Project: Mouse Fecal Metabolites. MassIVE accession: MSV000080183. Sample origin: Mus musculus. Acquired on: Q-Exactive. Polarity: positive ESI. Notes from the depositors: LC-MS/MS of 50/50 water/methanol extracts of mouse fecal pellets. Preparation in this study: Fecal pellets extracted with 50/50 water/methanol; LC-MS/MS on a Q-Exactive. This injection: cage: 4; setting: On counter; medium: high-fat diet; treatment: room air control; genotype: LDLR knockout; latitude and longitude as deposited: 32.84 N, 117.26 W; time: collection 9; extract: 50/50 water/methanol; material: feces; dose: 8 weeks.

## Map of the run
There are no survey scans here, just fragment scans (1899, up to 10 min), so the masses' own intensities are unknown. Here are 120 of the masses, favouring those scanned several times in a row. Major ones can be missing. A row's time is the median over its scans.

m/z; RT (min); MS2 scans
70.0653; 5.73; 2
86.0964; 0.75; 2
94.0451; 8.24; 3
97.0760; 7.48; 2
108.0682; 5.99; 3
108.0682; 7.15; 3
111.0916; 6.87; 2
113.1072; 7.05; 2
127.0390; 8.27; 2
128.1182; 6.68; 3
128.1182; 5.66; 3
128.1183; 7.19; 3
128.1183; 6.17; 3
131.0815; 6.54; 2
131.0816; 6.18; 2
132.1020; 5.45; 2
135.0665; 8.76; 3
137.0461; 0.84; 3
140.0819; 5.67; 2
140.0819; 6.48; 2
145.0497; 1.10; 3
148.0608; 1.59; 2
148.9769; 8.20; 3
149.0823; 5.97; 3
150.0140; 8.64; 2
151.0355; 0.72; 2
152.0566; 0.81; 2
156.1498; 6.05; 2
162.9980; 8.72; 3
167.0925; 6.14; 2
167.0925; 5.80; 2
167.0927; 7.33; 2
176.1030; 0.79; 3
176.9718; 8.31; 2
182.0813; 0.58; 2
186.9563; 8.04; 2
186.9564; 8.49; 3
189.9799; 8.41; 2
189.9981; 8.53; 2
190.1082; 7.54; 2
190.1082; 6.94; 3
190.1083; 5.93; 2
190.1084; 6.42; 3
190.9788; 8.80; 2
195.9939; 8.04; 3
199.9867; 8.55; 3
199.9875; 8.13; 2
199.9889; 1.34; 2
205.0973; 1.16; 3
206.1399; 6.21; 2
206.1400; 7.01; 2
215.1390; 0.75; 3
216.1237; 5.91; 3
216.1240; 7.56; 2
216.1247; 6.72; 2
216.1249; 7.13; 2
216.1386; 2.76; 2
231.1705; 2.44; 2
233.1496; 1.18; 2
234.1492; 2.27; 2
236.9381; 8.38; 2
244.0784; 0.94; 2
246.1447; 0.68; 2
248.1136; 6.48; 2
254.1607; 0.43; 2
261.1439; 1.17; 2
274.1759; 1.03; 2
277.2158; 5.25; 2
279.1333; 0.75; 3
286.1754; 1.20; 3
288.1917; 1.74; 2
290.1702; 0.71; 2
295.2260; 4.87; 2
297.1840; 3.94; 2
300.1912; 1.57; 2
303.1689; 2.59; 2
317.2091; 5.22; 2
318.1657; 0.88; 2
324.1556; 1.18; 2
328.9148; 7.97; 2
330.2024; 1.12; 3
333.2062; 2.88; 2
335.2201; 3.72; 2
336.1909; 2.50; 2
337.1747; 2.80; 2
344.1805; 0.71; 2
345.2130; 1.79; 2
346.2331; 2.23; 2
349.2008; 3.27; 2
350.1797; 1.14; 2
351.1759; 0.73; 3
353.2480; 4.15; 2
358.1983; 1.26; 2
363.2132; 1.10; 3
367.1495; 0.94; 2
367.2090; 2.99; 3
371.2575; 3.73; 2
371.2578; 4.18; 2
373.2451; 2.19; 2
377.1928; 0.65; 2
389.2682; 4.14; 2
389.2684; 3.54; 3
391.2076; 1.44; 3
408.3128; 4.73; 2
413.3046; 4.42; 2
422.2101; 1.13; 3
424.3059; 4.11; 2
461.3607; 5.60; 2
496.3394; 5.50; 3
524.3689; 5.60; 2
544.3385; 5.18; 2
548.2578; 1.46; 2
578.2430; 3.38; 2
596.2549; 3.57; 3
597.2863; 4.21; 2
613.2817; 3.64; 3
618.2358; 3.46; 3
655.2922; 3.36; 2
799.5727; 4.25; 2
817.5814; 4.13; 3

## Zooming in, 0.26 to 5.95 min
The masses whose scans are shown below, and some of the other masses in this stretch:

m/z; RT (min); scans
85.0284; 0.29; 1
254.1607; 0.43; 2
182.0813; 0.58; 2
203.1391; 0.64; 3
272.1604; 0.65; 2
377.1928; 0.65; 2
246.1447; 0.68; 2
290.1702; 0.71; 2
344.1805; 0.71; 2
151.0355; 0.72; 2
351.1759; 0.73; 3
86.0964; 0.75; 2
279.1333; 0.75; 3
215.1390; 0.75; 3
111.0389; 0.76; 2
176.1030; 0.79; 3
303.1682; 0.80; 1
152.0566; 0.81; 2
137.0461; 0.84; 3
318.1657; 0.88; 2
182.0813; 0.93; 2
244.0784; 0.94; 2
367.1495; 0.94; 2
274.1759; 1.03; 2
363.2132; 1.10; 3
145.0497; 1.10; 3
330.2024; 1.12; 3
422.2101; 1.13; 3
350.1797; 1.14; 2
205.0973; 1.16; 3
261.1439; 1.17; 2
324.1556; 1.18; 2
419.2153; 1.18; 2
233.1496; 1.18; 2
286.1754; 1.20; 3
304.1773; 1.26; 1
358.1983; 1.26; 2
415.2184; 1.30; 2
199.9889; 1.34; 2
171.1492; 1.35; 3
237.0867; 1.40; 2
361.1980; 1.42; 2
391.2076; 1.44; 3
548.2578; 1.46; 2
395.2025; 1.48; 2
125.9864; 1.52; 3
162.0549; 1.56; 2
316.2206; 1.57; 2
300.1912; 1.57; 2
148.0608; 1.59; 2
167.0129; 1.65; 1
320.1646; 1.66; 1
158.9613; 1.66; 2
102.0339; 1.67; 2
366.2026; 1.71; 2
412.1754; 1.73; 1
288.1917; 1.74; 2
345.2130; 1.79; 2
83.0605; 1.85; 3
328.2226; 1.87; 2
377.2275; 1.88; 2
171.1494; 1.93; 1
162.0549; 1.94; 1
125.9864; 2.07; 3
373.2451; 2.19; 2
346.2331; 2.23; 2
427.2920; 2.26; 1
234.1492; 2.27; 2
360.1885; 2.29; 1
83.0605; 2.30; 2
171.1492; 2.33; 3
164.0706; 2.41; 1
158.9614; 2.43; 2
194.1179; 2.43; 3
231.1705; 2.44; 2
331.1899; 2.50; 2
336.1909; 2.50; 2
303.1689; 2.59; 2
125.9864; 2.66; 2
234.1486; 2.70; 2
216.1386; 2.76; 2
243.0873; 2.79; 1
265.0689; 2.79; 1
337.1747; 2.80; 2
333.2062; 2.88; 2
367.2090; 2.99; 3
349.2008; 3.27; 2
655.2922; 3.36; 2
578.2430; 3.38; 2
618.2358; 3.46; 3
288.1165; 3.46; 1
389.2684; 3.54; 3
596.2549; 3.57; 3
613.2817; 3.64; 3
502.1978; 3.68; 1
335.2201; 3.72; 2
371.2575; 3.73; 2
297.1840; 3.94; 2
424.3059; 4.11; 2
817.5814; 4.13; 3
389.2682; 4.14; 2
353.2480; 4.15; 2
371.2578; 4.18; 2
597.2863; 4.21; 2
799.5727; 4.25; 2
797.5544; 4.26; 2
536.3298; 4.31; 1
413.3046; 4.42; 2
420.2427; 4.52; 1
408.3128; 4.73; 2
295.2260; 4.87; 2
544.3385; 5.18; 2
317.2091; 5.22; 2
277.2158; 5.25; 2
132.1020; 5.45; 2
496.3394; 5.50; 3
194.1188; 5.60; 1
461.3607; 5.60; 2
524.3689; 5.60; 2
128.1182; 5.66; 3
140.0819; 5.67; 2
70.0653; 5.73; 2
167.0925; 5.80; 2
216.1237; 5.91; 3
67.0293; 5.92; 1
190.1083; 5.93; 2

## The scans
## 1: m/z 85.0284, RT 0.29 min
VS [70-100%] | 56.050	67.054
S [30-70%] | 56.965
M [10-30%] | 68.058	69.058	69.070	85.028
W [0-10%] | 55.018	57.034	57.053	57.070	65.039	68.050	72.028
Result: Ion formula C4H5O2+; adduct and structure open. Possibly formed in the source.

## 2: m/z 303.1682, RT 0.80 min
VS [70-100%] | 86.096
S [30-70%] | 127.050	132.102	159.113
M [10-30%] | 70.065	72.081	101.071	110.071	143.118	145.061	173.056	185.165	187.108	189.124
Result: Ion formula probably C12H23N4O5+. This spectrum alone may not be enough to confirm it.
Fragment ions:
- m/z 70.065 C4H8N+
- m/z 72.081 C4H10N+
- m/z 86.096 C5H12N+
- m/z 101.071 C4H9N2O+
- m/z 110.071 C5H8N3+
- m/z 127.050 C5H7N2O2+
- m/z 132.102 C6H14NO2+
- m/z 143.118 C7H15N2O+
- m/z 145.061 C5H9N2O3+
- m/z 159.113 C7H15N2O2+
- m/z 173.056 C6H9N2O4+
- m/z 185.165 C10H21N2O+
- m/z 187.108 C8H15N2O3+
- m/z 189.124 C8H17N2O3+

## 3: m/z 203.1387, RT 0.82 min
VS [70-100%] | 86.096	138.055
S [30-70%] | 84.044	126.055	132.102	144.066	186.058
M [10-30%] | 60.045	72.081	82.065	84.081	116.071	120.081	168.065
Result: Likely formula C9H18N2O3 ([M+H]+, ion C9H19N2O3+). Likely class: Carboxylic acids and derivatives.
Fragment ions:
- m/z 60.045 C2H6NO+
- m/z 72.081 C4H10N+
- m/z 82.065 C5H8N+
- m/z 84.044 C4H6NO+
- m/z 84.081 C5H10N+
- m/z 86.096 C5H12N+
- m/z 116.071 C5H10NO2+ (C4H9NO lost)
- m/z 120.081 C8H10N+
- m/z 126.055 C6H8NO2+
- m/z 132.102 C6H14NO2+ (C3H5NO lost)
- m/z 144.066 C6H10NO3+ (C3H9N lost)
Structure candidates for C9H18N2O3 [M+H]+, most likely first:
- Ala-Ile, CCC(C)C(NC(=O)C(C)N)C(=O)O (0.07)
- Ala-Leu, CC(C)CC(NC(=O)C(C)N)C(=O)O (0.06)
- something else (0.87)

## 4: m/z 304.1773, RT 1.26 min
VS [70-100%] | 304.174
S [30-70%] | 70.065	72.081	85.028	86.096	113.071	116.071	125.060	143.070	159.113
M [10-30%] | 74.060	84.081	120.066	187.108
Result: A weak lead: CAR 7:1;O2, C14H25NO6, [M+H]+. A better scan would help confirm this.
Fragment ions:
- m/z 70.065 C4H8N+
- m/z 72.081 C4H10N+
- m/z 74.060 C3H8NO+
- m/z 84.081 C5H10N+
- m/z 85.028 C4H5O2+
- m/z 86.096 C5H12N+
- m/z 116.071 C5H10NO2+
- m/z 120.066 C4H10NO3+
- m/z 125.060 C7H9O2+
- m/z 143.070 C7H11O3+
- m/z 304.174 C14H26NO6+ (precursor)

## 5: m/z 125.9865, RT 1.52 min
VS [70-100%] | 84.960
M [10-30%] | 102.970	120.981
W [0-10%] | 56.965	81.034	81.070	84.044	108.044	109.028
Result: Reads as calcium adduct ion (CaC3H4NO2+).

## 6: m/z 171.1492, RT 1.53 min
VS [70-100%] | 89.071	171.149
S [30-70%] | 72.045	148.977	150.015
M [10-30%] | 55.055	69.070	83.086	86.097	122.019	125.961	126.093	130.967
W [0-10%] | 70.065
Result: Tentatively 3-Cyclohexyl-1,1-dimethylurea, CN(C)C(=O)NC1CCCCC1 (C9H18N2O, [M+H]+).
Fragment ions:
- m/z 55.055 C4H7+
- m/z 69.070 C5H9+
- m/z 70.065 C4H8N+
- m/z 72.045 C3H6NO+ (C6H13N lost)
- m/z 83.086 C6H11+ (C3H8N2O lost)
- m/z 86.097 C5H12N+ (C4H7NO lost)
- m/z 89.071 C3H9N2O+ (C6H10 lost)
- m/z 171.149 C9H19N2O+ (precursor)
Structure candidates for C9H18N2O [M+H]+, most likely first:
- 3-Cyclohexyl-1,1-dimethylurea, CN(C)C(=O)NC1CCCCC1 (0.60)
- something else (0.40)

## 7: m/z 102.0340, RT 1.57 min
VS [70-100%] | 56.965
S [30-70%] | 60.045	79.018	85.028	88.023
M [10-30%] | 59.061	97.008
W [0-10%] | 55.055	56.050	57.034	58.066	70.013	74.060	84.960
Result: No annotation.

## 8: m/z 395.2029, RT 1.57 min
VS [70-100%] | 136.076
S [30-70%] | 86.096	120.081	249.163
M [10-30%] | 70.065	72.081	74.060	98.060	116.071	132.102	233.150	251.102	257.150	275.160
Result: Ion formula probably C16H31N2O9+.
Fragment ions:
- m/z 70.065 C4H8N+
- m/z 72.081 C4H10N+
- m/z 74.060 C3H8NO+
- m/z 86.096 C5H12N+
- m/z 98.060 C5H8NO+
- m/z 116.071 C5H10NO2+
- m/z 120.081 C8H10N+
- m/z 132.102 C6H14NO2+
- m/z 136.076 C8H10NO+
- m/z 233.150 C10H21N2O4+
- m/z 257.150 C12H21N2O4+
- m/z 275.160 C12H23N2O5+

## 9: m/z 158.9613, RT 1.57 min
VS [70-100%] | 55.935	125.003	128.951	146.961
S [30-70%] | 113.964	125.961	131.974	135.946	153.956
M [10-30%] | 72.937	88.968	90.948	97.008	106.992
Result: Likely salt cluster ion.

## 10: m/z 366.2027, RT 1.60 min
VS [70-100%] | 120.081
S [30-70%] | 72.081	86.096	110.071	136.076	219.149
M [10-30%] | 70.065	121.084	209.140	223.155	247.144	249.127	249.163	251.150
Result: Tentatively Val-Phe-Thr, CC(C)C(N)C(=O)NC(Cc1ccccc1)C(=O)NC(C(=O)O)C(C)O or a related isomer (C18H27N3O5, [M+H]+). Likely class: Polypeptides.
Fragment ions:
- m/z 70.065 C4H8N+
- m/z 72.081 C4H10N+
- m/z 86.096 C5H12N+
- m/z 110.071 C5H8N3+
- m/z 120.081 C8H10N+
- m/z 136.076 C8H10NO+
- m/z 209.140 C12H19NO2+•
- m/z 219.149 C13H19N2O+
- m/z 223.155 C10H23O5+
- m/z 247.144 C14H19N2O2+
- m/z 249.127 C16H15N3+•
- m/z 251.150 C14H21NO3+•

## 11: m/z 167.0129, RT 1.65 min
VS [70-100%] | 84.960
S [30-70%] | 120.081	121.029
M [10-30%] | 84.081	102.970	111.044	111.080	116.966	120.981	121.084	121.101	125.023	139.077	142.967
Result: Likely inorganic or metal-containing ion. A better scan would help confirm this.

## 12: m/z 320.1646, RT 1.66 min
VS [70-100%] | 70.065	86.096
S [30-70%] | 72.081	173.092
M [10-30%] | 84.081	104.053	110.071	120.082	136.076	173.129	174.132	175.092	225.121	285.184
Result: Likely formula C13H25N3O4S ([M+H]+, ion C13H26N3O4S+). A better scan would help confirm this.
Fragment ions:
- m/z 70.065 C4H8N+
- m/z 72.081 C4H10N+
- m/z 84.081 C5H10N+
- m/z 86.096 C5H12N+
- m/z 104.053 C4H10NS+
- m/z 110.071 C5H8N3+
- m/z 136.076 C8H10NO+
- m/z 173.092 C7H13N2O3+
- m/z 173.129 C8H17N2O2+
- m/z 174.132 C9H20NS+
Structure candidates for C13H25N3O4S [M+H]+, most likely first:
- Gly-Ile-Met, CCC(C)C(NC(=O)CN)C(=O)NC(CCSC)C(=O)O (0.13)
- something else (0.87)

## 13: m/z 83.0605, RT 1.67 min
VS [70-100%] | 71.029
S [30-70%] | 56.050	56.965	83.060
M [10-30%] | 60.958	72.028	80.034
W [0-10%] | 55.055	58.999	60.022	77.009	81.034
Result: Ion formula probably C4H7N2+. This spectrum alone may not be enough to confirm it. Some main peaks are unassigned, so the spectrum may be mixed.

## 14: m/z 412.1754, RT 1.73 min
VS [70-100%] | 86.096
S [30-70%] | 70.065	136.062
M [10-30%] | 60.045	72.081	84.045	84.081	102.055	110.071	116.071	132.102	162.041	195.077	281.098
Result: Low-mass fragments fit 116.071 C5H10NO2+, 102.055 C4H8NO2+, 86.096 C5H12N+, 84.081 C5H10N+, 84.045 C4H6NO+, 72.081 C4H10N+, 70.065 C4H8N+, 60.045 C2H6NO+. Often a marker: 86.096 (leucine or isoleucine immonium), 84.045 (glutamate or glutamine fragment), 70.065 (proline immonium); isomers are possible.

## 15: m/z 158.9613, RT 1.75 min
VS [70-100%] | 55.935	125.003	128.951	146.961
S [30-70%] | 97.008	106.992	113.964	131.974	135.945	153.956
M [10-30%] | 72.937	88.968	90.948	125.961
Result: Likely salt cluster ion.

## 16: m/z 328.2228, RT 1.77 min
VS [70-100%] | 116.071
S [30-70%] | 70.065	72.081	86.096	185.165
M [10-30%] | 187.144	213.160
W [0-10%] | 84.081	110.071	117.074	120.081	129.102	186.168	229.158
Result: Likely formula C16H29N3O4 ([M+H]+, ion C16H30N3O4+). Likely class: Carboxylic acids and derivatives.
Fragment ions:
- m/z 70.065 C4H8N+
- m/z 72.081 C4H10N+
- m/z 84.081 C5H10N+
- m/z 86.096 C5H12N+
- m/z 110.071 C5H8N3+
- m/z 116.071 C5H10NO2+
- m/z 120.081 C8H10N+
- m/z 129.102 C6H13N2O+
- m/z 185.165 C10H21N2O+
- m/z 187.144 C9H19N2O2+
- m/z 213.160 C11H21N2O2+
Structure candidates for C16H29N3O4 [M+H]+, most likely first:
- Ile-Val-Pro, CCC(C)C(N)C(=O)NC(C(=O)N1CCCC1C(=O)O)C(C)C (0.10)
- Val-Ile-Pro, CCC(C)C(NC(=O)C(N)C(C)C)C(=O)N1CCCC1C(=O)O (0.08)
- Leu-Val-Pro, CC(C)CC(N)C(=O)NC(C(=O)N1CCCC1C(=O)O)C(C)C (0.06)
- Val-Leu-Pro, CC(C)CC(NC(=O)C(N)C(C)C)C(=O)N1CCCC1C(=O)O (0.04)
- something else (0.72)

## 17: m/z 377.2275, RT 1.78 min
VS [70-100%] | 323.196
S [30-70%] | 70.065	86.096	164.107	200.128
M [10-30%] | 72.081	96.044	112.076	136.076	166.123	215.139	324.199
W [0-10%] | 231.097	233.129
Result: Likely formula C17H32N2O7 ([M+H]+, ion C17H33N2O7+).
Fragment ions:
- m/z 70.065 C4H8N+
- m/z 72.081 C4H10N+
- m/z 86.096 C5H12N+
- m/z 96.044 C5H6NO+
- m/z 112.076 C6H10NO+
- m/z 136.076 C8H10NO+
- m/z 164.107 C10H14NO+
- m/z 166.123 C10H16NO+
- m/z 200.128 C10H18NO3+
- m/z 215.139 C10H19N2O3+
- m/z 231.097 C9H15N2O5+
- m/z 323.196 C17H27N2O4+ (3 H2O lost)

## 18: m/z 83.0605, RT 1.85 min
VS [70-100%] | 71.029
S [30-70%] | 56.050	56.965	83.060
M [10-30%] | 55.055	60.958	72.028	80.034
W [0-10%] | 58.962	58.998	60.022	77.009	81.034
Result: Ion formula C4H7N2+; adduct and structure open. A better scan would help confirm this. Some main peaks are unassigned, so the spectrum may be mixed.

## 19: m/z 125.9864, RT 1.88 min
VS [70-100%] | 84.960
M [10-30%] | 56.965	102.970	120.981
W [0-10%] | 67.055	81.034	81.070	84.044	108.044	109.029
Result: Reads as calcium adduct ion (CaC3H4NO2+).

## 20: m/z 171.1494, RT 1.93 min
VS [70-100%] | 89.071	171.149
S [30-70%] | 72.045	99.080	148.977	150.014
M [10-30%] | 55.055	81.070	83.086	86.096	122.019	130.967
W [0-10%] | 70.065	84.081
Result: Tentatively 3-Cyclohexyl-1,1-dimethylurea, CN(C)C(=O)NC1CCCCC1 (C9H18N2O, [M+H]+).
Fragment ions:
- m/z 55.055 C4H7+
- m/z 70.065 C4H8N+
- m/z 72.045 C3H6NO+ (C6H13N lost)
- m/z 81.070 C6H9+ (C3H10N2O lost)
- m/z 83.086 C6H11+ (C3H8N2O lost)
- m/z 84.081 C5H10N+ (C4H9NO lost)
- m/z 86.096 C5H12N+ (C4H7NO lost)
- m/z 89.071 C3H9N2O+ (C6H10 lost)
- m/z 99.080 C6H11O+ (C3H8N2 lost)
- m/z 171.149 C9H19N2O+ (precursor)
Structure candidates for C9H18N2O [M+H]+, most likely first:
- 3-Cyclohexyl-1,1-dimethylurea, CN(C)C(=O)NC1CCCCC1 (0.60)
- something else (0.40)

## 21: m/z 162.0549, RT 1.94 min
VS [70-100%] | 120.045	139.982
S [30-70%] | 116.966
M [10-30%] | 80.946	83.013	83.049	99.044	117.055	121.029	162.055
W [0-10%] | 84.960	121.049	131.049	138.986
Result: Ion formula C9H8NO2+; adduct and structure open. Some main peaks are unassigned, so the spectrum may be mixed.

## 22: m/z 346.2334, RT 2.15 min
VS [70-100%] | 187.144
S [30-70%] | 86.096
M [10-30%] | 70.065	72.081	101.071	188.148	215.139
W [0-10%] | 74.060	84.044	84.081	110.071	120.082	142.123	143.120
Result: Likely formula C16H31N3O5 ([M+H]+, ion C16H32N3O5+). Likely class: Polypeptides.
Fragment ions:
- m/z 70.065 C4H8N+
- m/z 72.081 C4H10N+
- m/z 74.060 C3H8NO+
- m/z 84.044 C4H6NO+
- m/z 84.081 C5H10N+
- m/z 86.096 C5H12N+
- m/z 101.071 C4H9N2O+
- m/z 110.071 C5H8N3+
- m/z 142.123 C8H16NO+
- m/z 187.144 C9H19N2O2+
- m/z 215.139 C10H19N2O3+
Structure candidates for C16H31N3O5 [M+H]+, most likely first:
- Thr-Ile-Ile, CCC(C)C(NC(=O)C(NC(=O)C(N)C(C)O)C(C)CC)C(=O)O (0.13)
- Thr-Ile-Leu, CCC(C)C(NC(=O)C(N)C(C)O)C(=O)NC(CC(C)C)C(=O)O (0.07)
- Thr-Leu-Ile, CCC(C)C(NC(=O)C(CC(C)C)NC(=O)C(N)C(C)O)C(=O)O (0.05)
- something else (0.75)

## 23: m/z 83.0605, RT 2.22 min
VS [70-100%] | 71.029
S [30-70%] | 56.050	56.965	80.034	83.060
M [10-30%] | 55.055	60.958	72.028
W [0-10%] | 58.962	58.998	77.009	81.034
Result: Ion formula C4H7N2+; adduct and structure open. A better scan would help confirm this. Some main peaks are unassigned, so the spectrum may be mixed.

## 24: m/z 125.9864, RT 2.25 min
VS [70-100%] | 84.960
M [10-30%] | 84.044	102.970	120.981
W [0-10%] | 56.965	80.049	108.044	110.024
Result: Reads as calcium adduct ion (CaC3H4NO2+).

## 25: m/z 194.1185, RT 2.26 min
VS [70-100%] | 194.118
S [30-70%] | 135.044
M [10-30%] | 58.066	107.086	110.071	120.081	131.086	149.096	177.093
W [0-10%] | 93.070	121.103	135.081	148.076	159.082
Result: Likely formula C11H15NO2 ([M+H]+, ion C11H16NO2+).
Fragment ions:
- m/z 58.066 C3H8N+
- m/z 93.070 C7H9+
- m/z 107.086 C8H11+ (C3H5NO2 lost)
- m/z 120.081 C8H10N+ (C3H6O2 lost)
- m/z 131.086 C10H11+ (CH5NO2 lost)
- m/z 135.044 C8H7O2+ (C3H9N lost)
- m/z 135.081 C9H11O+ (C2H5NO lost)
- m/z 148.076 C9H10NO+ (C2H6O lost)
- m/z 149.096 C10H13O+ (CH3NO lost)
- m/z 194.118 C11H16NO2+ (precursor)

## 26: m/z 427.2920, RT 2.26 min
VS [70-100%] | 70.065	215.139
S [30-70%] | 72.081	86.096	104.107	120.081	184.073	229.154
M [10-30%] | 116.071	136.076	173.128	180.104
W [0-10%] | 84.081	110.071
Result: Low-mass fragments fit 120.081 C8H10N+, 116.071 C5H10NO2+, 104.107 C5H14NO+, 86.096 C5H12N+, 84.081 C5H10N+, 72.081 C4H10N+, 70.065 C4H8N+. Often a marker: 120.081 (phenylalanine immonium), 104.107 (choline), 70.065 (proline immonium); isomers are possible.

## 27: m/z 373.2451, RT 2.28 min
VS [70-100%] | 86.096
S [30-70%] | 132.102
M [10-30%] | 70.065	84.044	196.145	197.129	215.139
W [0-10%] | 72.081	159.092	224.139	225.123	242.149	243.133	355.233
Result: Tentatively Gln-Leu-Ile, CCC(C)C(NC(=O)C(CC(C)C)NC(=O)C(N)CCC(N)=O)C(=O)O or a related isomer (C17H32N4O5, [M+H]+). Likely class: Carboxylic acids and derivatives.
Fragment ions:
- m/z 70.065 C4H8N+
- m/z 72.081 C4H10N+
- m/z 84.044 C4H6NO+
- m/z 86.096 C5H12N+
- m/z 132.102 C6H14NO2+
- m/z 159.092 C10H11N2+
- m/z 196.145 C10H18N3O+
- m/z 197.129 C10H17N2O2+
- m/z 215.139 C10H19N2O3+
- m/z 224.139 C11H18N3O2+
- m/z 225.123 C11H17N2O3+
- m/z 242.149 C11H20N3O3+
- m/z 243.133 C11H19N2O4+
- m/z 355.233 C17H31N4O4+ (H2O lost)

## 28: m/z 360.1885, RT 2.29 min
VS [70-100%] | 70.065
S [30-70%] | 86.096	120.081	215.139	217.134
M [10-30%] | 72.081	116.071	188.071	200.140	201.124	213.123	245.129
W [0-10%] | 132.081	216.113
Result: Likely formula C19H25N3O4 ([M+H]+, ion C19H26N3O4+).
Fragment ions:
- m/z 70.065 C4H8N+
- m/z 72.081 C4H10N+
- m/z 86.096 C5H12N+
- m/z 116.071 C5H10NO2+
- m/z 120.081 C8H10N+
- m/z 132.081 C9H10N+
- m/z 188.071 C11H10NO2+
- m/z 200.140 C9H18N3O2+
- m/z 201.124 C9H17N2O3+
- m/z 213.123 C10H17N2O3+
- m/z 215.139 C10H19N2O3+
- m/z 216.113 C12H14N3O+
- m/z 217.134 C13H17N2O+
- m/z 245.129 C14H17N2O2+
Structure candidates for C19H25N3O4 [M+H]+, most likely first:
- Pro-Phe-Pro, O=C(NC(Cc1ccccc1)C(=O)N1CCCC1C(=O)O)C1CCCN1 (0.49)
- Phe-Pro-Pro, NC(Cc1ccccc1)C(=O)N1CCCC1C(=O)N1CCCC1C(=O)O (0.06)
- something else (0.45)

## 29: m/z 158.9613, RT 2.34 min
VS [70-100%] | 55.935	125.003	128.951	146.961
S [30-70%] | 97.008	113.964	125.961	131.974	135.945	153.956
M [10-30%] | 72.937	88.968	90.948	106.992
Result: Likely salt cluster ion.

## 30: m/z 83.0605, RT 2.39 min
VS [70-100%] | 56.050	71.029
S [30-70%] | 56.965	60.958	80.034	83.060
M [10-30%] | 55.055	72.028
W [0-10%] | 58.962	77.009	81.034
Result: Ion formula C4H7N2+; adduct and structure open. A better scan would help confirm this. Some main peaks are unassigned, so the spectrum may be mixed.

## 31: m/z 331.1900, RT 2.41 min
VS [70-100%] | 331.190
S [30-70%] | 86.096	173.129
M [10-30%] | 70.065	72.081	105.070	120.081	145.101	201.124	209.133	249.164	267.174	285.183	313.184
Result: Precursor loses CH2O2 to 285.183, CH2O2 + H2O to 267.174. Low-mass fragments fit 145.101 C11H13+, 120.081 C8H10N+, 105.070 C8H9+, 86.096 C5H12N+, 72.081 C4H10N+, 70.065 C4H8N+. Often a marker: 120.081 (phenylalanine immonium), 86.096 (leucine or isoleucine immonium), 70.065 (proline immonium); isomers are possible.

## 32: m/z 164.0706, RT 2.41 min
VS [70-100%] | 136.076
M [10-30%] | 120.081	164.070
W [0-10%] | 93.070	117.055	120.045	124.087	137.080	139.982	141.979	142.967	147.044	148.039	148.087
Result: Tentatively Tyrosine, NC(Cc1ccc(O)cc1)C(=O)O or a related isomer (C9H11NO3, [M+H-H2O]+).
Fragment ions:
- m/z 120.045 C7H6NO+ (C2H4O lost)
- m/z 120.081 C8H10N+ (CO2 lost)
- m/z 136.076 C8H10NO+ (CO lost)
- m/z 147.044 C9H7O2+ (NH3 lost)
- m/z 164.070 C9H10NO2+ (precursor)
Structure candidates for C9H11NO3 [M+H-H2O]+, most likely first:
- Tyrosine, NC(Cc1ccc(O)cc1)C(=O)O (0.07)
- 3-Hydroxyphenylalanine, NC(Cc1cccc(O)c1)C(=O)O (0.03)
- something else (0.90)

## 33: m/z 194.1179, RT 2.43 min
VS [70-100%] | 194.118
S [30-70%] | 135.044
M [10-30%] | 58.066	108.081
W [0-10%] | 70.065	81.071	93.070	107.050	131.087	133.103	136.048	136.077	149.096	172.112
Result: Likely formula C11H15NO2 ([M+H]+, ion C11H16NO2+).
Fragment ions:
- m/z 58.066 C3H8N+
- m/z 70.065 C4H8N+
- m/z 81.071 C6H9+
- m/z 93.070 C7H9+
- m/z 108.081 C7H10N+ (C4H6O2 lost)
- m/z 135.044 C8H7O2+ (C3H9N lost)
- m/z 149.096 C10H13O+ (CH3NO lost)
- m/z 194.118 C11H16NO2+ (precursor)

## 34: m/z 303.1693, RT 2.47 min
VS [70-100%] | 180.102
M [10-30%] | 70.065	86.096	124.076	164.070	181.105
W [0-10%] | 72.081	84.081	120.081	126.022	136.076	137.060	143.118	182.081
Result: Likely formula C17H22N2O3 ([M+H]+, ion C17H23N2O3+). A better scan would help confirm this.
Fragment ions:
- m/z 70.065 C4H8N+
- m/z 72.081 C4H10N+
- m/z 84.081 C5H10N+
- m/z 86.096 C5H12N+
- m/z 120.081 C8H10N+
- m/z 124.076 C7H10NO+
- m/z 136.076 C8H10NO+
- m/z 137.060 C8H9O2+
- m/z 164.070 C9H10NO2+
- m/z 180.102 C10H14NO2+

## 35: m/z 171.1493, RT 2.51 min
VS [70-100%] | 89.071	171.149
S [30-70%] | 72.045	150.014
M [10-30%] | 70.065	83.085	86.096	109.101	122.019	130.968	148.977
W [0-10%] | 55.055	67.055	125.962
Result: Tentatively 3-Cyclohexyl-1,1-dimethylurea, CN(C)C(=O)NC1CCCCC1 (C9H18N2O, [M+H]+).
Fragment ions:
- m/z 55.055 C4H7+
- m/z 67.055 C5H7+
- m/z 70.065 C4H8N+
- m/z 72.045 C3H6NO+ (C6H13N lost)
- m/z 83.085 C6H11+ (C3H8N2O lost)
- m/z 86.096 C5H12N+ (C4H7NO lost)
- m/z 89.071 C3H9N2O+ (C6H10 lost)
- m/z 109.101 C8H13+ (CH6N2O lost)
- m/z 171.149 C9H19N2O+ (precursor)
Structure candidates for C9H18N2O [M+H]+, most likely first:
- 3-Cyclohexyl-1,1-dimethylurea, CN(C)C(=O)NC1CCCCC1 (0.61)
- something else (0.39)

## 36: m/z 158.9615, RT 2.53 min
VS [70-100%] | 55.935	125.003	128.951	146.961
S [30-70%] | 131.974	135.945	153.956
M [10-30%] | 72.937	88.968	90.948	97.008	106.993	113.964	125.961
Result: Likely salt cluster ion.

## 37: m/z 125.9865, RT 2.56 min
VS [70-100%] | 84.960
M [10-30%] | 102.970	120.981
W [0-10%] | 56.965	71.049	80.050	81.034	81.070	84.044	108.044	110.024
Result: Reads as calcium adduct ion (CaC3H4NO2+).

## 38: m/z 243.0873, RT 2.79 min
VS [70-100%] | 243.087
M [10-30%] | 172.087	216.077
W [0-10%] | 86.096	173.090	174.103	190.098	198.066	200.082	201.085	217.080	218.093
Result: lumichrome, C12H10N4O2, [M+H]+, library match (level 2). SMILES Cc1cc2nc3[nH]c(=O)[nH]c(=O)c3nc2cc1C. (Organoheterocyclic compounds > Pteridines and derivatives).
Fragment ions:
- m/z 172.087 C10H10N3+ (C2HNO2 lost)
- m/z 198.066 C11H8N3O+ (CH3NO lost)
- m/z 200.082 C11H10N3O+ (HNCO lost)
- m/z 216.077 C11H10N3O2+ (HCN lost)
- m/z 243.087 C12H11N4O2+ (precursor)

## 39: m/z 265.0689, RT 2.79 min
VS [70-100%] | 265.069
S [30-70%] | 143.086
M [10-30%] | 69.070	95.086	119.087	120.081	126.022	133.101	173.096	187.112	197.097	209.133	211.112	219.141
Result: Appears at about the same time as scan 38, and the two masses fit one molecule, C12H10N4O2, as [M+H]+ there and [M+Na]+ here. That would make the ion C12H10N4NaO2+.

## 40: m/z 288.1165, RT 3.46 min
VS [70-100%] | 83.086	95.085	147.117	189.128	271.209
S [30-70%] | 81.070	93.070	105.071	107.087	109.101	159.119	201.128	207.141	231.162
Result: Low-mass fragments fit 147.117 C11H15+, 109.101 C8H13+, 105.071 C8H9+, 95.085 C7H11+, 93.070 C7H9+, 83.086 C6H11+, 81.070 C6H9+.

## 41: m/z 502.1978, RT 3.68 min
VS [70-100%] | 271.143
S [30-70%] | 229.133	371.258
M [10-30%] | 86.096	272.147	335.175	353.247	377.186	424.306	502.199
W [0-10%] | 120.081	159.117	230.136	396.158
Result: Low-mass fragments fit 159.117 C12H15+, 120.081 C8H10N+, 86.096 C5H12N+.

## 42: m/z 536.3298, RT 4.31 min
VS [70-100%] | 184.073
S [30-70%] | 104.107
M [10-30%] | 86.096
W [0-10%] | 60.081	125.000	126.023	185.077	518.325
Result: A weak lead: LPC 18:2;O, C26H50NO8P, [M+H]+.
Fragment ions:
- m/z 86.096 C5H12N+
- m/z 104.107 C5H14NO+
- m/z 125.000 C2H6O4P+
- m/z 184.073 C5H15NO4P+
- m/z 518.325 C26H49NO7P+ (H2O lost)

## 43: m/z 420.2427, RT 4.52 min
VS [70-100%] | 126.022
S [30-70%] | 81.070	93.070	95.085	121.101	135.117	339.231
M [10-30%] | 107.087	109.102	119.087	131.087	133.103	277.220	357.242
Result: Likely formula C20H37NO6S ([M+H]+, ion C20H38NO6S+). A better scan would help confirm this.
Fragment ions:
- m/z 81.070 C6H9+
- m/z 93.070 C7H9+
- m/z 95.085 C7H11+
- m/z 107.087 C8H11+
- m/z 109.102 C8H13+
- m/z 121.101 C9H13+
- m/z 126.022 C2H8NO3S+
- m/z 135.117 C10H15+
- m/z 277.220 C15H33O2S+

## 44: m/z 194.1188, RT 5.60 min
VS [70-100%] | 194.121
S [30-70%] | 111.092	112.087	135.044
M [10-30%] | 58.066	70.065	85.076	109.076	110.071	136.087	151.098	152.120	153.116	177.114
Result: Precursor loses C3H9N to 135.044. Low-mass fragments fit 85.076 C4H9N2+, 70.065 C4H8N+, 58.066 C3H8N+. Often a marker: 70.065 (proline immonium); isomers are possible.

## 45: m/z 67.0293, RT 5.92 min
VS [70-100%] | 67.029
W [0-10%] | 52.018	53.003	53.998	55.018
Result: Ion formula probably C3H3N2+. Possibly formed in the source.

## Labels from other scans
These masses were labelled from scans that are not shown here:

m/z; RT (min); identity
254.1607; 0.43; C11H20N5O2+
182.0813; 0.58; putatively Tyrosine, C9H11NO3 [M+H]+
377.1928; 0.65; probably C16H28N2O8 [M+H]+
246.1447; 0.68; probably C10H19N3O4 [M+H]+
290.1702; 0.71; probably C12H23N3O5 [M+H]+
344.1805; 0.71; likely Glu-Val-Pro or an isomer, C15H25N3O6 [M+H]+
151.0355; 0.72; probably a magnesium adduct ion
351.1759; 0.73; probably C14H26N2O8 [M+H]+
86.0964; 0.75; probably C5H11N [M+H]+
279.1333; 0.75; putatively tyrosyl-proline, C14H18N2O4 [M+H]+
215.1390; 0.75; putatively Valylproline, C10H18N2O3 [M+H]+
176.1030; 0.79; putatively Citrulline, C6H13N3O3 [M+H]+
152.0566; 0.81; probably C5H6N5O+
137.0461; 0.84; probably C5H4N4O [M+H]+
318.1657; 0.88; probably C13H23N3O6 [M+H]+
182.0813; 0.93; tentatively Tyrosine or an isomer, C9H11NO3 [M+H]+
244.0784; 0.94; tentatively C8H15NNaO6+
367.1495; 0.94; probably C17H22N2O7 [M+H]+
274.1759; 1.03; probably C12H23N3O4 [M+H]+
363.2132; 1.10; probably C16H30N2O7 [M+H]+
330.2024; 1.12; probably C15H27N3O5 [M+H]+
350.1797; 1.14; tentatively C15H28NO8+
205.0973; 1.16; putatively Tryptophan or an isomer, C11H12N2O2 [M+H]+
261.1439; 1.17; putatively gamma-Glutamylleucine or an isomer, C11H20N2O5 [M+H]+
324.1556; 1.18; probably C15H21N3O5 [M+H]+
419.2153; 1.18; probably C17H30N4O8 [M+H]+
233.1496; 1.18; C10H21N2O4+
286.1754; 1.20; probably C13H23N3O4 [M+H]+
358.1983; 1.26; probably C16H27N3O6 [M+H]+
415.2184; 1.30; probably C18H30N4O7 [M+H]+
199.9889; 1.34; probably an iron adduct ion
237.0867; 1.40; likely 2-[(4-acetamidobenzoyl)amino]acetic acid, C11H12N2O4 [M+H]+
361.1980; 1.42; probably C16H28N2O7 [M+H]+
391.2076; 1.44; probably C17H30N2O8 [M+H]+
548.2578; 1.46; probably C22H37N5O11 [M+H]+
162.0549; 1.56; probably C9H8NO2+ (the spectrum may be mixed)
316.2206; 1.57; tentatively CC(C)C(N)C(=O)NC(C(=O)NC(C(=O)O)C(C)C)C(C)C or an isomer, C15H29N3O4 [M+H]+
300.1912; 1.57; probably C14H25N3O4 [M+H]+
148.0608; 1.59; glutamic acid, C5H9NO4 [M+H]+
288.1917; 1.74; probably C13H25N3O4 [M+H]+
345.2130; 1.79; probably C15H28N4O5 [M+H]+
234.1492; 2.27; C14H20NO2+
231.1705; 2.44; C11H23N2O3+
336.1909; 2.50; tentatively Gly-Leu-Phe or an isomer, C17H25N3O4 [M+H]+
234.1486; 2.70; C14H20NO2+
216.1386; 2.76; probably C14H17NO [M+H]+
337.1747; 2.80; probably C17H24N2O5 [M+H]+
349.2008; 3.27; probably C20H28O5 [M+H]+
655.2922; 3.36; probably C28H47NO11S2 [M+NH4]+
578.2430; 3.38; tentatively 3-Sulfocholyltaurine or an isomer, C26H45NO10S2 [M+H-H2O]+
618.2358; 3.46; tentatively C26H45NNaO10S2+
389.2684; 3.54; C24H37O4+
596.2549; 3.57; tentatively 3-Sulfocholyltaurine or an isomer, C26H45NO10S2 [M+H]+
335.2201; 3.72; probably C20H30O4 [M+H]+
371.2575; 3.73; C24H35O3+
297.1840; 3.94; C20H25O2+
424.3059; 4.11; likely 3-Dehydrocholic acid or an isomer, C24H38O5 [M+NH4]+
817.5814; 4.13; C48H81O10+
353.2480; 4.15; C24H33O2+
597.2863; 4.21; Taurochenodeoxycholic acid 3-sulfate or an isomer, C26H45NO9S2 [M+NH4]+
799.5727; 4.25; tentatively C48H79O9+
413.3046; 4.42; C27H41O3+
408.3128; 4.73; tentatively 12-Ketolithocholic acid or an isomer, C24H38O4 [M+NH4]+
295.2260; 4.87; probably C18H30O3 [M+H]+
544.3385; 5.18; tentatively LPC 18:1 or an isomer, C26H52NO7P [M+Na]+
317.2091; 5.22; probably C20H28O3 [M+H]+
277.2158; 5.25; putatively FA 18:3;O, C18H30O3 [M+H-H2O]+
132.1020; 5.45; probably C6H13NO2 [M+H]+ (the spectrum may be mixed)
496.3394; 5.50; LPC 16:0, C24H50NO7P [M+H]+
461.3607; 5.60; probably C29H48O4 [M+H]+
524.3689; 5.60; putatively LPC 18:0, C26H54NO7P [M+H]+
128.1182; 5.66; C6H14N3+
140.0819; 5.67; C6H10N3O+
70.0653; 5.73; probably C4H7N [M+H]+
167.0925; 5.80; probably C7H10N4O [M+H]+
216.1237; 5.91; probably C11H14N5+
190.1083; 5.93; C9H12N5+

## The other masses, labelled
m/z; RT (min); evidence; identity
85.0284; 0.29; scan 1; probably C4H5O2+
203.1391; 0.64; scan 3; probably C9H18N2O3 [M+H]+
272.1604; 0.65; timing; probably [M+H-H2O]+ of the molecule that gives 290.1702 (C12H23N3O5)
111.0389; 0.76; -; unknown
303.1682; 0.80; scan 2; tentatively C12H23N4O5+
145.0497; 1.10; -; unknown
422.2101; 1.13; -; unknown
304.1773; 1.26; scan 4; tentatively CAR 7:1;O2, C14H25NO6 [M+H]+
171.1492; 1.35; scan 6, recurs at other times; tentatively 3-Cyclohexyl-1,1-dimethylurea, C9H18N2O [M+H]+ (perhaps background, or a peak's tail)
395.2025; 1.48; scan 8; tentatively C16H31N2O9+
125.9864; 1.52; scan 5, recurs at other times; probably a calcium adduct ion (perhaps background, or a peak's tail)
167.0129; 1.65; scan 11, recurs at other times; probably an inorganic or metal-containing ion (perhaps background, or a peak's tail)
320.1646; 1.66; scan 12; probably C13H25N3O4S [M+H]+
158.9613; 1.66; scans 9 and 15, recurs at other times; probably a salt cluster ion (perhaps background, or a peak's tail)
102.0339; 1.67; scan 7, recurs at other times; unknown (perhaps background, or a peak's tail)
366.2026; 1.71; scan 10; tentatively Val-Phe-Thr or an isomer, C18H27N3O5 [M+H]+
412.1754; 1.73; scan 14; unknown
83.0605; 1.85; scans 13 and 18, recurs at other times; tentatively C4H7N2+ (the spectrum may be mixed) (perhaps background, or a peak's tail)
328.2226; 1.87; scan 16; probably C16H29N3O4 [M+H]+
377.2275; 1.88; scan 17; probably C17H32N2O7 [M+H]+
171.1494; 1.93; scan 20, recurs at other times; tentatively 3-Cyclohexyl-1,1-dimethylurea, C9H18N2O [M+H]+ (perhaps background, or a peak's tail)
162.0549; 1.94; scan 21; probably C9H8NO2+ (the spectrum may be mixed)
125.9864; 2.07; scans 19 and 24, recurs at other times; probably a calcium adduct ion (perhaps background, or a peak's tail)
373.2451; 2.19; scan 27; tentatively Gln-Leu-Ile or an isomer, C17H32N4O5 [M+H]+
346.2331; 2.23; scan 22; probably C16H31N3O5 [M+H]+
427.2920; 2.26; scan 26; unknown
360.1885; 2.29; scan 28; probably C19H25N3O4 [M+H]+
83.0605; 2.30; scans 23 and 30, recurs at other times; probably C4H7N2+ (the spectrum may be mixed) (perhaps background, or a peak's tail)
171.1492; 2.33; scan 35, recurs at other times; tentatively 3-Cyclohexyl-1,1-dimethylurea, C9H18N2O [M+H]+ (perhaps background, or a peak's tail)
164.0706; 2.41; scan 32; tentatively Tyrosine or an isomer, C9H11NO3 [M+H-H2O]+
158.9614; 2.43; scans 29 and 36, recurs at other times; probably a salt cluster ion (perhaps background, or a peak's tail)
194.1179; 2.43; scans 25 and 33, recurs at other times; probably C11H15NO2 [M+H]+ (perhaps background, or a peak's tail)
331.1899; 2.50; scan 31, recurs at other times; unknown (perhaps background, or a peak's tail)
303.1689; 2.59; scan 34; probably C17H22N2O3 [M+H]+
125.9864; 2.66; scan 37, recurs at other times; probably a calcium adduct ion (perhaps background, or a peak's tail)
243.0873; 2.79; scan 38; putatively lumichrome, C12H10N4O2 [M+H]+
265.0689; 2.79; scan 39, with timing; probably [M+Na]+ of the molecule that gives 243.0873 (putatively lumichrome)
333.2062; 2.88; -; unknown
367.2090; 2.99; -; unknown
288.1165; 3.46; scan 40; unknown
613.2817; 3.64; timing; probably [M+NH4]+ of the molecule that gives 596.2549 (tentatively 3-Sulfocholyltaurine or an isomer)
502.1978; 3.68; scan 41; unknown
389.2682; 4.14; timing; probably [M+H-H2O]+ of the molecule that gives 424.3059 (likely 3-Dehydrocholic acid or an isomer)
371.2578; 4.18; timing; probably [M+H-2H2O]+ of the molecule that gives 424.3059 (likely 3-Dehydrocholic acid or an isomer)
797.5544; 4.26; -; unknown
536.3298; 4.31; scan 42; tentatively LPC 18:2;O, C26H50NO8P [M+H]+
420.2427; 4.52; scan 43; probably C20H37NO6S [M+H]+
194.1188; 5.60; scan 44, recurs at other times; unknown (perhaps background, or a peak's tail)
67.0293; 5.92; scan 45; tentatively C3H3N2+

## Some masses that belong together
- At 0.71 min, 2 masses probably come from one molecule, C12H23N3O5: 290.1702 [M+H]+ and 272.1604 [M+H-H2O]+.
- At 2.79 min, 2 masses probably come from one molecule, putatively lumichrome (C12H10N4O2): 243.0873 [M+H]+ and 265.0689 [M+Na]+.
- At 3.57 min, 2 masses probably come from one molecule, tentatively 3-Sulfocholyltaurine or an isomer (C26H45NO10S2): 596.2549 [M+H]+ and 613.2817 [M+NH4]+.
- At 4.11 min, 3 masses probably come from one molecule, likely 3-Dehydrocholic acid or an isomer (C24H38O5): 424.3059 [M+NH4]+, 389.2682 [M+H-H2O]+ and 371.2578 [M+H-2H2O]+.